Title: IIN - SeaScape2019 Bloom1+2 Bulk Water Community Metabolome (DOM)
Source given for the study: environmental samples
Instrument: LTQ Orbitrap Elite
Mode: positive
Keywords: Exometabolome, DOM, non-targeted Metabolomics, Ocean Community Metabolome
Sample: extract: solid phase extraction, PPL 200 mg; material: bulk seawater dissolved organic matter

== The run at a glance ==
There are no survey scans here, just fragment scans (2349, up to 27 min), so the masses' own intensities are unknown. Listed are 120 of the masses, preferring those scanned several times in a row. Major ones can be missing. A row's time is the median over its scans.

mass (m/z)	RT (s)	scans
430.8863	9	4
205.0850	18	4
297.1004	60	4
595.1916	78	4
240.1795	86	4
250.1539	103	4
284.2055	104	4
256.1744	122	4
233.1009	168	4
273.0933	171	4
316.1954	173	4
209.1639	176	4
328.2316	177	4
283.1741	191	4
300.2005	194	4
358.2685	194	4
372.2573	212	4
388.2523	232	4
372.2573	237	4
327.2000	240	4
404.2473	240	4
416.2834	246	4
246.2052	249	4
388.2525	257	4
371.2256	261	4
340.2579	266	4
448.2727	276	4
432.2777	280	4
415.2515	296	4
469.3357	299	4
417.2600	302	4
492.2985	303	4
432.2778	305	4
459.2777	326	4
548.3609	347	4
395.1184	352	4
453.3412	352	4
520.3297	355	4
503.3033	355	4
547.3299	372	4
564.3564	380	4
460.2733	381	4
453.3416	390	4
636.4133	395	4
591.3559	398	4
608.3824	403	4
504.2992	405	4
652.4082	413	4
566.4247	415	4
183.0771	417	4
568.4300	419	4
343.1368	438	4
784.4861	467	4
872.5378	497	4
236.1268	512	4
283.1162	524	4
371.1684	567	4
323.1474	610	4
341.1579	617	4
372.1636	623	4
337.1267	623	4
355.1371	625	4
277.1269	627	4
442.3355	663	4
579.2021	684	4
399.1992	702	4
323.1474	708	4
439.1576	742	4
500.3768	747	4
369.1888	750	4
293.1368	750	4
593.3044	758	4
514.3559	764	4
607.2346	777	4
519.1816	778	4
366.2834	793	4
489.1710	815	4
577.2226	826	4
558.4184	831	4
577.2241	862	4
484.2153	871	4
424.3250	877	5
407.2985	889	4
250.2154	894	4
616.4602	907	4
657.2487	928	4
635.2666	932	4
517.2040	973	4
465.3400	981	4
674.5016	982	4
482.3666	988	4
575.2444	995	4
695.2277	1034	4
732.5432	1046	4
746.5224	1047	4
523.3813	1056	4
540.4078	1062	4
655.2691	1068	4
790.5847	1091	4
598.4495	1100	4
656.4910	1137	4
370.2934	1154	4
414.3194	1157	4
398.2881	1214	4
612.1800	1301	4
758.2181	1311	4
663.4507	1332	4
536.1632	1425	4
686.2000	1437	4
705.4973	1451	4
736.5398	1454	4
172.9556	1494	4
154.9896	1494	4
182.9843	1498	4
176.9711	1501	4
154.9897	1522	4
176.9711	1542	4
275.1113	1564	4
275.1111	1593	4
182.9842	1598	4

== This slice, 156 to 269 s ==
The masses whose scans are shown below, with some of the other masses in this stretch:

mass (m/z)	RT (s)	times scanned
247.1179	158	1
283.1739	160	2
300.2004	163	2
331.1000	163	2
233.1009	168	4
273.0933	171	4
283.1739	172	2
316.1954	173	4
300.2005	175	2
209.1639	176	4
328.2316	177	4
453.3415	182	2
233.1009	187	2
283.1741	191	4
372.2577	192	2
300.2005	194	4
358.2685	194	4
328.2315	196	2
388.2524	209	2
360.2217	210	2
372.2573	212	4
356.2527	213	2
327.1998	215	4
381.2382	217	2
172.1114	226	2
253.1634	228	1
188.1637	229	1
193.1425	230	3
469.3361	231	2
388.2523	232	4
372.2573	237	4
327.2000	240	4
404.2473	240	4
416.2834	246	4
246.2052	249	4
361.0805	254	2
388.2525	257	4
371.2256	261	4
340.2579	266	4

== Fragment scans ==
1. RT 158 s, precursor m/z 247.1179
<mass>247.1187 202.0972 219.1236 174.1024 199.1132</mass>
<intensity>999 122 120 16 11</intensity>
Likely formula C12H14N4O2 ([M+H]+, ion C12H15N4O2+).
Assigned peaks: 174.1024 C10H12N3+ loss of C2H3NO2; 202.0972 C11H12N3O+ loss of CH3NO; 219.1236 C11H15N4O+ loss of CO; 247.1187 C12H15N4O2+ precursor

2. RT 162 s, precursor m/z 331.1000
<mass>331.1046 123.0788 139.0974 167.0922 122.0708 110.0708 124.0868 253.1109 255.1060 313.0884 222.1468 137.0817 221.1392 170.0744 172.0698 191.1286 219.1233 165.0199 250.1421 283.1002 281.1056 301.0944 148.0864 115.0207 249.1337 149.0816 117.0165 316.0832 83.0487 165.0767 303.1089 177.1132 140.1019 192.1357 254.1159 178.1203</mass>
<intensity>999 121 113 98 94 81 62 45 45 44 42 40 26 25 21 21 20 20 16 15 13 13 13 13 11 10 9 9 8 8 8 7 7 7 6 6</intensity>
Ranked ion formulas (unconfirmed): C8H20N4O8P+ 0.16. Low-mass fragments fit 167.0922 C7H11N4O+, 149.0816 C7H9N4+, 148.0864 C8H10N3+, 139.0974 C6H11N4+, 137.0817 C6H9N4+, 124.0868 C6H10N3+, 122.0708 C6H8N3+, 110.0708 C5H8N3+, 83.0487 C5H7O+. Often a marker: 110.0708 (histidine immonium); isomers are possible.

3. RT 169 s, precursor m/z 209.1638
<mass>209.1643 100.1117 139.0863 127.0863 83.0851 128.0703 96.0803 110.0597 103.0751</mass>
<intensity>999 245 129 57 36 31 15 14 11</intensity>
Likely formula C12H20N2O ([M+H]+, ion C12H21N2O+).
Assigned peaks: 83.0851 C6H11+; 96.0803 C6H10N+; 100.1117 C6H14N+; 110.0597 C6H8NO+ loss of C6H13N; 127.0863 C6H11N2O+ loss of C6H10; 139.0863 C7H11N2O+ loss of C5H10; 209.1643 C12H21N2O+ precursor

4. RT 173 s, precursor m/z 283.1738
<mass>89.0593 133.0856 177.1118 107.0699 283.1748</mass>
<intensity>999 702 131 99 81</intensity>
[M+H]+ of Hexaethylene glycol (C12H26O7); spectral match. OCCOCCOCCOCCOCCOCCO.
Assigned peaks: 89.0593 C4H9O2+; 133.0856 C6H13O3+; 177.1118 C8H17O4+; 283.1748 C12H27O7+ precursor

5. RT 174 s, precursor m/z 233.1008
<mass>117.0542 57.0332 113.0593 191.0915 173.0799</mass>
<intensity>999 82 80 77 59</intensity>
Ion formula C10H17O6+; adduct and structure open.
Assigned peaks: 57.0332 C3H5O+; 113.0593 C6H9O2+; 117.0542 C5H9O3+; 173.0799 C8H13O4+ loss of C2H4O2; 191.0915 C8H15O5+ loss of C2H2O

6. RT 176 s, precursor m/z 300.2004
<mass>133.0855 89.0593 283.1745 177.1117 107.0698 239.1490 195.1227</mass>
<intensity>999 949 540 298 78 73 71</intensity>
Comes out with scan 4, and the two masses fit one molecule, C12H26O7, as [M+H]+ there and [M+NH4]+ here. C12H26O7, seen as [M+NH4]+; assigned to Hexaethylene glycol, OCCOCCOCCOCCOCCOCCO. Class: Organooxygen compounds.
Assigned peaks: 89.0593 C4H9O2+; 107.0698 C4H11O3+; 133.0855 C6H13O3+; 195.1227 C8H19O5+; 239.1490 C10H23O6+ loss of C2H7NO; 283.1745 C12H27O7+ loss of NH3
Ranked candidates for C12H26O7 [M+NH4]+: Hexaethylene glycol, OCCOCCOCCOCCOCCOCCO, p=94%; not listed, p=6%

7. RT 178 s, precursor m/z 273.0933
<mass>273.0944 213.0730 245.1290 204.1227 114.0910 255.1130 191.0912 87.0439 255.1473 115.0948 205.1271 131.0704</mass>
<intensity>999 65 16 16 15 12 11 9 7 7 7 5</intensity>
Likely formula C10H18O7 ([M+Na]+, ion C10H18NaO7+).
Assigned peaks: 87.0439 C4H7O2+; 131.0704 C6H11O3+; 191.0912 C8H15O5+ loss of C2H3NaO2; 213.0730 C8H14NaO5+ loss of C2H4O2; 273.0944 C10H18NaO7+ precursor
Ranked candidates for C10H18O7 [M+Na]+: [2-acetyloxy-3-(2,3-dihydroxypropoxy)propyl] acetate, CC(=O)OCC(COCC(O)CO)OC(C)=O, p=17%; [3-(3-acetyloxy-2-hydroxypropoxy)-2-hydroxypropyl] acetate, CC(=O)OCC(O)COCC(O)COC(C)=O, p=7%; not listed, p=76%

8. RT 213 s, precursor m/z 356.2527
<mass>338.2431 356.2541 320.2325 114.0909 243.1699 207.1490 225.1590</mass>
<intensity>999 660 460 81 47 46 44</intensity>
Likely formula C18H33N3O4 ([M+H]+, ion C18H34N3O4+).
Assigned peaks: 114.0909 C6H12NO+; 207.1490 C12H19N2O+; 225.1590 C12H21N2O2+; 243.1699 C12H23N2O3+; 320.2325 C18H30N3O2+ loss of 2 H2O; 338.2431 C18H32N3O3+ loss of H2O; 356.2541 C18H34N3O4+ precursor

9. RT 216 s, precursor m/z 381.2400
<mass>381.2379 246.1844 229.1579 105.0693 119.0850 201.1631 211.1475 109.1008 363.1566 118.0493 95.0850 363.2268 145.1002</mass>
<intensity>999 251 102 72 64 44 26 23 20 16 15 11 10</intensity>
Ranked ion formulas (unconfirmed): C17H37N2O5S+ 0.36. Low-mass fragments fit 119.0850 C9H11+, 118.0493 C4H8NO3+, 109.1008 C8H13+, 105.0693 C8H9+, 95.0850 C7H11+.

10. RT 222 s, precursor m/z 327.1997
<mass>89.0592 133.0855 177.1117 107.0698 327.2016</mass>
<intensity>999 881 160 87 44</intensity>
Ion formula C14H31O8+; adduct and structure open. Class: Organooxygen compounds.
Assigned peaks: 89.0592 C4H9O2+; 107.0698 C4H11O3+; 133.0855 C6H13O3+; 177.1117 C8H17O4+; 327.2016 C14H31O8+ precursor

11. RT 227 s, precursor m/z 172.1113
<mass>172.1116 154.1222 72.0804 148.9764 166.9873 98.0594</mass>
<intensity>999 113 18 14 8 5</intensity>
Low-mass fragments fit 72.0804 C4H10N+.

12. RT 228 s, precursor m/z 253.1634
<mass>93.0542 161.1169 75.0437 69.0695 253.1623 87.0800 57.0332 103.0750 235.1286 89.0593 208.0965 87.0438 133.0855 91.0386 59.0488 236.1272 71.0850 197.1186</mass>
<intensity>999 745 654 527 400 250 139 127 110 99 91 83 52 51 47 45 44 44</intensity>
Likely formula C11H24O6 ([M+H]+, ion C11H25O6+). Class: Glycerolipids.
Assigned peaks: 57.0332 C3H5O+; 59.0488 C3H7O+; 69.0695 C5H9+; 71.0850 C5H11+; 75.0437 C3H7O2+; 87.0438 C4H7O2+; 87.0800 C5H11O+; 89.0593 C4H9O2+; 91.0386 C3H7O3+; 93.0542 C3H9O3+; 103.0750 C5H11O2+; 133.0855 C6H13O3+; 161.1169 C8H17O3+ loss of C3H8O3; 253.1623 C11H25O6+ precursor
Ranked candidates for C11H24O6 [M+H]+: CC(C)(COCC(O)CO)COCC(O)CO, p=18%; 3-[5-(2,3-dihydroxypropoxy)pentoxy]propane-1,2-diol, OCC(O)COCCCCCOCC(O)CO, p=13%; 3-[2-(2,3-dihydroxypropoxymethyl)butoxy]propane-1,2-diol, CCC(COCC(O)CO)COCC(O)CO, p=7%; not listed, p=62%

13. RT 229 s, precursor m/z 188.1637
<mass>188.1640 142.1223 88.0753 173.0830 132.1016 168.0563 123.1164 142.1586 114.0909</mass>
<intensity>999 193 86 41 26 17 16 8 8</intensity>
Likely formula C10H21NO2 ([M+H]+, ion C10H22NO2+).
Assigned peaks: 88.0753 C4H10NO+; 114.0909 C6H12NO+ loss of C4H10O; 123.1164 C9H15+; 132.1016 C6H14NO2+ loss of C4H8; 142.1223 C8H16NO+ loss of C2H6O; 142.1586 C9H20N+ loss of CH2O2; 188.1640 C10H22NO2+ precursor

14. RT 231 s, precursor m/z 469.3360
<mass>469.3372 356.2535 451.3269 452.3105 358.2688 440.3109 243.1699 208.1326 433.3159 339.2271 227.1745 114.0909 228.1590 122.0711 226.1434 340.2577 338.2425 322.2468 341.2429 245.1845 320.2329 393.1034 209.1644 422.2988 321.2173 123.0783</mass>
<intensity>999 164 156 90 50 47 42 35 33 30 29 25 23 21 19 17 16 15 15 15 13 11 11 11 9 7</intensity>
Likely formula C24H44N4O5 ([M+H]+, ion C24H45N4O5+).
Assigned peaks: 114.0909 C6H12NO+; 122.0711 C6H8N3+; 208.1326 C12H18NO2+; 209.1644 C12H21N2O+; 226.1434 C12H20NO3+; 227.1745 C12H23N2O2+; 228.1590 C12H22NO3+; 243.1699 C12H23N2O3+; 245.1845 C12H25N2O3+; 320.2329 C18H30N3O2+; 321.2173 C18H29N2O3+; 322.2468 C18H32N3O2+; 338.2425 C18H32N3O3+; 339.2271 C18H31N2O4+; 340.2577 C18H34N3O3+; 341.2429 C18H33N2O4+; 356.2535 C18H34N3O4+; 358.2688 C18H36N3O4+; 422.2988 C23H40N3O4+ loss of CH5NO; 433.3159 C24H41N4O3+ loss of 2 H2O; 440.3109 C23H42N3O5+ loss of CH3N; 451.3269 C24H43N4O4+ loss of H2O; 452.3105 C24H42N3O5+ loss of NH3; 469.3372 C24H45N4O5+ precursor

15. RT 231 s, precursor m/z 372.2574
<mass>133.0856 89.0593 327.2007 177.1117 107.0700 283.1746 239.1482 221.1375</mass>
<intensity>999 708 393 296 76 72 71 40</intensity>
Likely formula C16H34O8 ([M+NH4]+, ion C16H38NO8+). Class: Organooxygen compounds.
Assigned peaks: 89.0593 C4H9O2+; 107.0700 C4H11O3+; 133.0856 C6H13O3+; 177.1117 C8H17O4+; 239.1482 C10H23O6+; 283.1746 C12H27O7+ loss of C4H11NO; 327.2007 C14H31O8+ loss of C2H7N
Ranked candidates for C16H34O8 [M+NH4]+: CCOCCOCCOCCOCCOCCOCCOCCO, p=20%; not listed, p=80%

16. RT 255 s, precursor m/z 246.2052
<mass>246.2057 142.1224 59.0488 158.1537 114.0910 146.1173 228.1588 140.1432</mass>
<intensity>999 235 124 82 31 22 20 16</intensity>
Ion formula C13H28NO3+; adduct and structure open.
Assigned peaks: 59.0488 C3H7O+; 114.0910 C6H12NO+; 140.1432 C9H18N+; 142.1224 C8H16NO+; 146.1173 C7H16NO2+; 158.1537 C9H20NO+ loss of C4H8O2; 246.2057 C13H28NO3+ precursor

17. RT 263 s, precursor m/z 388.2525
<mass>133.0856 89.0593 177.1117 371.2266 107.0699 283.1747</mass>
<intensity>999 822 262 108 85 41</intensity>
C16H34O9, seen as [M+NH4]+; assigned to Octaethylene glycol, OCCOCCOCCOCCOCCOCCOCCOCCO. Class: Organooxygen compounds.
Assigned peaks: 89.0593 C4H9O2+; 107.0699 C4H11O3+; 133.0856 C6H13O3+; 177.1117 C8H17O4+; 283.1747 C12H27O7+; 371.2266 C16H35O9+ loss of NH3
Ranked candidates for C16H34O9 [M+NH4]+: Octaethylene glycol, OCCOCCOCCOCCOCCOCCOCCOCCO, p=90%; not listed, p=10%

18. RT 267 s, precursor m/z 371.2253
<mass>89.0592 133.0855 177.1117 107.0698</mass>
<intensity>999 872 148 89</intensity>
Comes out with scan 17, and together they fit one molecule, C16H34O9, as [M+NH4]+ there and [M+H]+ here. C16H34O9, seen as [M+H]+; assigned to Octaethylene glycol, OCCOCCOCCOCCOCCOCCOCCOCCO. Class: Organooxygen compounds.
Assigned peaks: 89.0592 C4H9O2+; 107.0698 C4H11O3+; 133.0855 C6H13O3+; 177.1117 C8H17O4+
Ranked candidates for C16H34O9 [M+H]+: Octaethylene glycol, OCCOCCOCCOCCOCCOCCOCCOCCO, p=92%; not listed, p=8%

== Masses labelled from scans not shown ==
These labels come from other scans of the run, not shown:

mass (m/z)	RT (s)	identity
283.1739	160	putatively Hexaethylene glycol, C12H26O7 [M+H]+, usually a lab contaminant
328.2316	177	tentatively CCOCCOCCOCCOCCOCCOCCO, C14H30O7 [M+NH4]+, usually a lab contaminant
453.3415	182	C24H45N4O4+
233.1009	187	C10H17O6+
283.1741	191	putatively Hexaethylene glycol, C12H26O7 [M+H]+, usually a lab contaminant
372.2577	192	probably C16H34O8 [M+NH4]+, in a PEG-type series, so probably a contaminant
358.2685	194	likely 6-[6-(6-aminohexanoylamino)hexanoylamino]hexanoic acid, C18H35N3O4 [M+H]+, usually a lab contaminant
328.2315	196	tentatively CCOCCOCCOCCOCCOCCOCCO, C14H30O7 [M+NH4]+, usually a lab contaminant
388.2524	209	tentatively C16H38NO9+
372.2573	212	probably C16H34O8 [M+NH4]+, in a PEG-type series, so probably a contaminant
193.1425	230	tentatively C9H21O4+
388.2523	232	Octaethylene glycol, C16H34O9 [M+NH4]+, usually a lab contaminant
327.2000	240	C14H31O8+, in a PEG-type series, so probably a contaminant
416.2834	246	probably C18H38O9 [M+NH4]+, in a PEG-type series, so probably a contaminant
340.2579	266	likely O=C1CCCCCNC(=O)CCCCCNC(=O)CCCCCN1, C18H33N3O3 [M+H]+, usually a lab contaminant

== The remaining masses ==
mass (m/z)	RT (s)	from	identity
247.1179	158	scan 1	probably C12H14N4O2 [M+H]+
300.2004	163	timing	probably [M+NH4]+ of the molecule that gives 283.1739 (putatively Hexaethylene glycol), usually a lab contaminant
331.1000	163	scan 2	unknown
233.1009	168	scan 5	C10H17O6+
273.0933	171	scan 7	probably C10H18O7 [M+Na]+
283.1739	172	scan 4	putatively Hexaethylene glycol, C12H26O7 [M+H]+, usually a lab contaminant
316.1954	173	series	likely an ethoxylated polymer, one of a series with steps of C2H4O
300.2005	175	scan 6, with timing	probably [M+NH4]+ of the molecule that gives 283.1739 (putatively Hexaethylene glycol), usually a lab contaminant
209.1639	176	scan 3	probably C12H20N2O [M+H]+
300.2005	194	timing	probably [M+NH4]+ of the molecule that gives 283.1741 (putatively Hexaethylene glycol), usually a lab contaminant
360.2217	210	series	likely an ethoxylated polymer, one of a series with steps of C2H4O
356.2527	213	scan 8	probably C18H33N3O4 [M+H]+
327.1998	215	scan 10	C14H31O8+, in a PEG-type series, so probably a contaminant
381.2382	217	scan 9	unknown
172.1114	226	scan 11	unknown
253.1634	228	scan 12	probably C11H24O6 [M+H]+
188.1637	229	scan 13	probably C10H21NO2 [M+H]+
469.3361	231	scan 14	probably C24H44N4O5 [M+H]+
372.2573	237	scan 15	probably C16H34O8 [M+NH4]+, in a PEG-type series, so probably a contaminant
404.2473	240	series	likely an ethoxylated polymer, one of a series with steps of C2H4O
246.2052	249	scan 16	C13H28NO3+
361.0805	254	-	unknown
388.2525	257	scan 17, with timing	probably [M+NH4]+ of the molecule that gives 371.2256 (Octaethylene glycol), usually a lab contaminant
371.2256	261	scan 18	Octaethylene glycol, C16H34O9 [M+H]+, usually a lab contaminant

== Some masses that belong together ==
- At 160 s, 2 masses probably come from one molecule, putatively Hexaethylene glycol (C12H26O7), usually a lab contaminant: 283.1739 [M+H]+ and 300.2004 [M+NH4]+.
- At 172 s, 2 masses probably come from one molecule, putatively Hexaethylene glycol (C12H26O7), usually a lab contaminant: 283.1739 [M+H]+ and 300.2005 [M+NH4]+.
- At 191 s, 2 masses probably come from one molecule, putatively Hexaethylene glycol (C12H26O7), usually a lab contaminant: 283.1741 [M+H]+ and 300.2005 [M+NH4]+.
- At 261 s, 2 masses probably come from one molecule, Octaethylene glycol (C16H34O9), usually a lab contaminant: 371.2256 [M+H]+ and 388.2525 [M+NH4]+.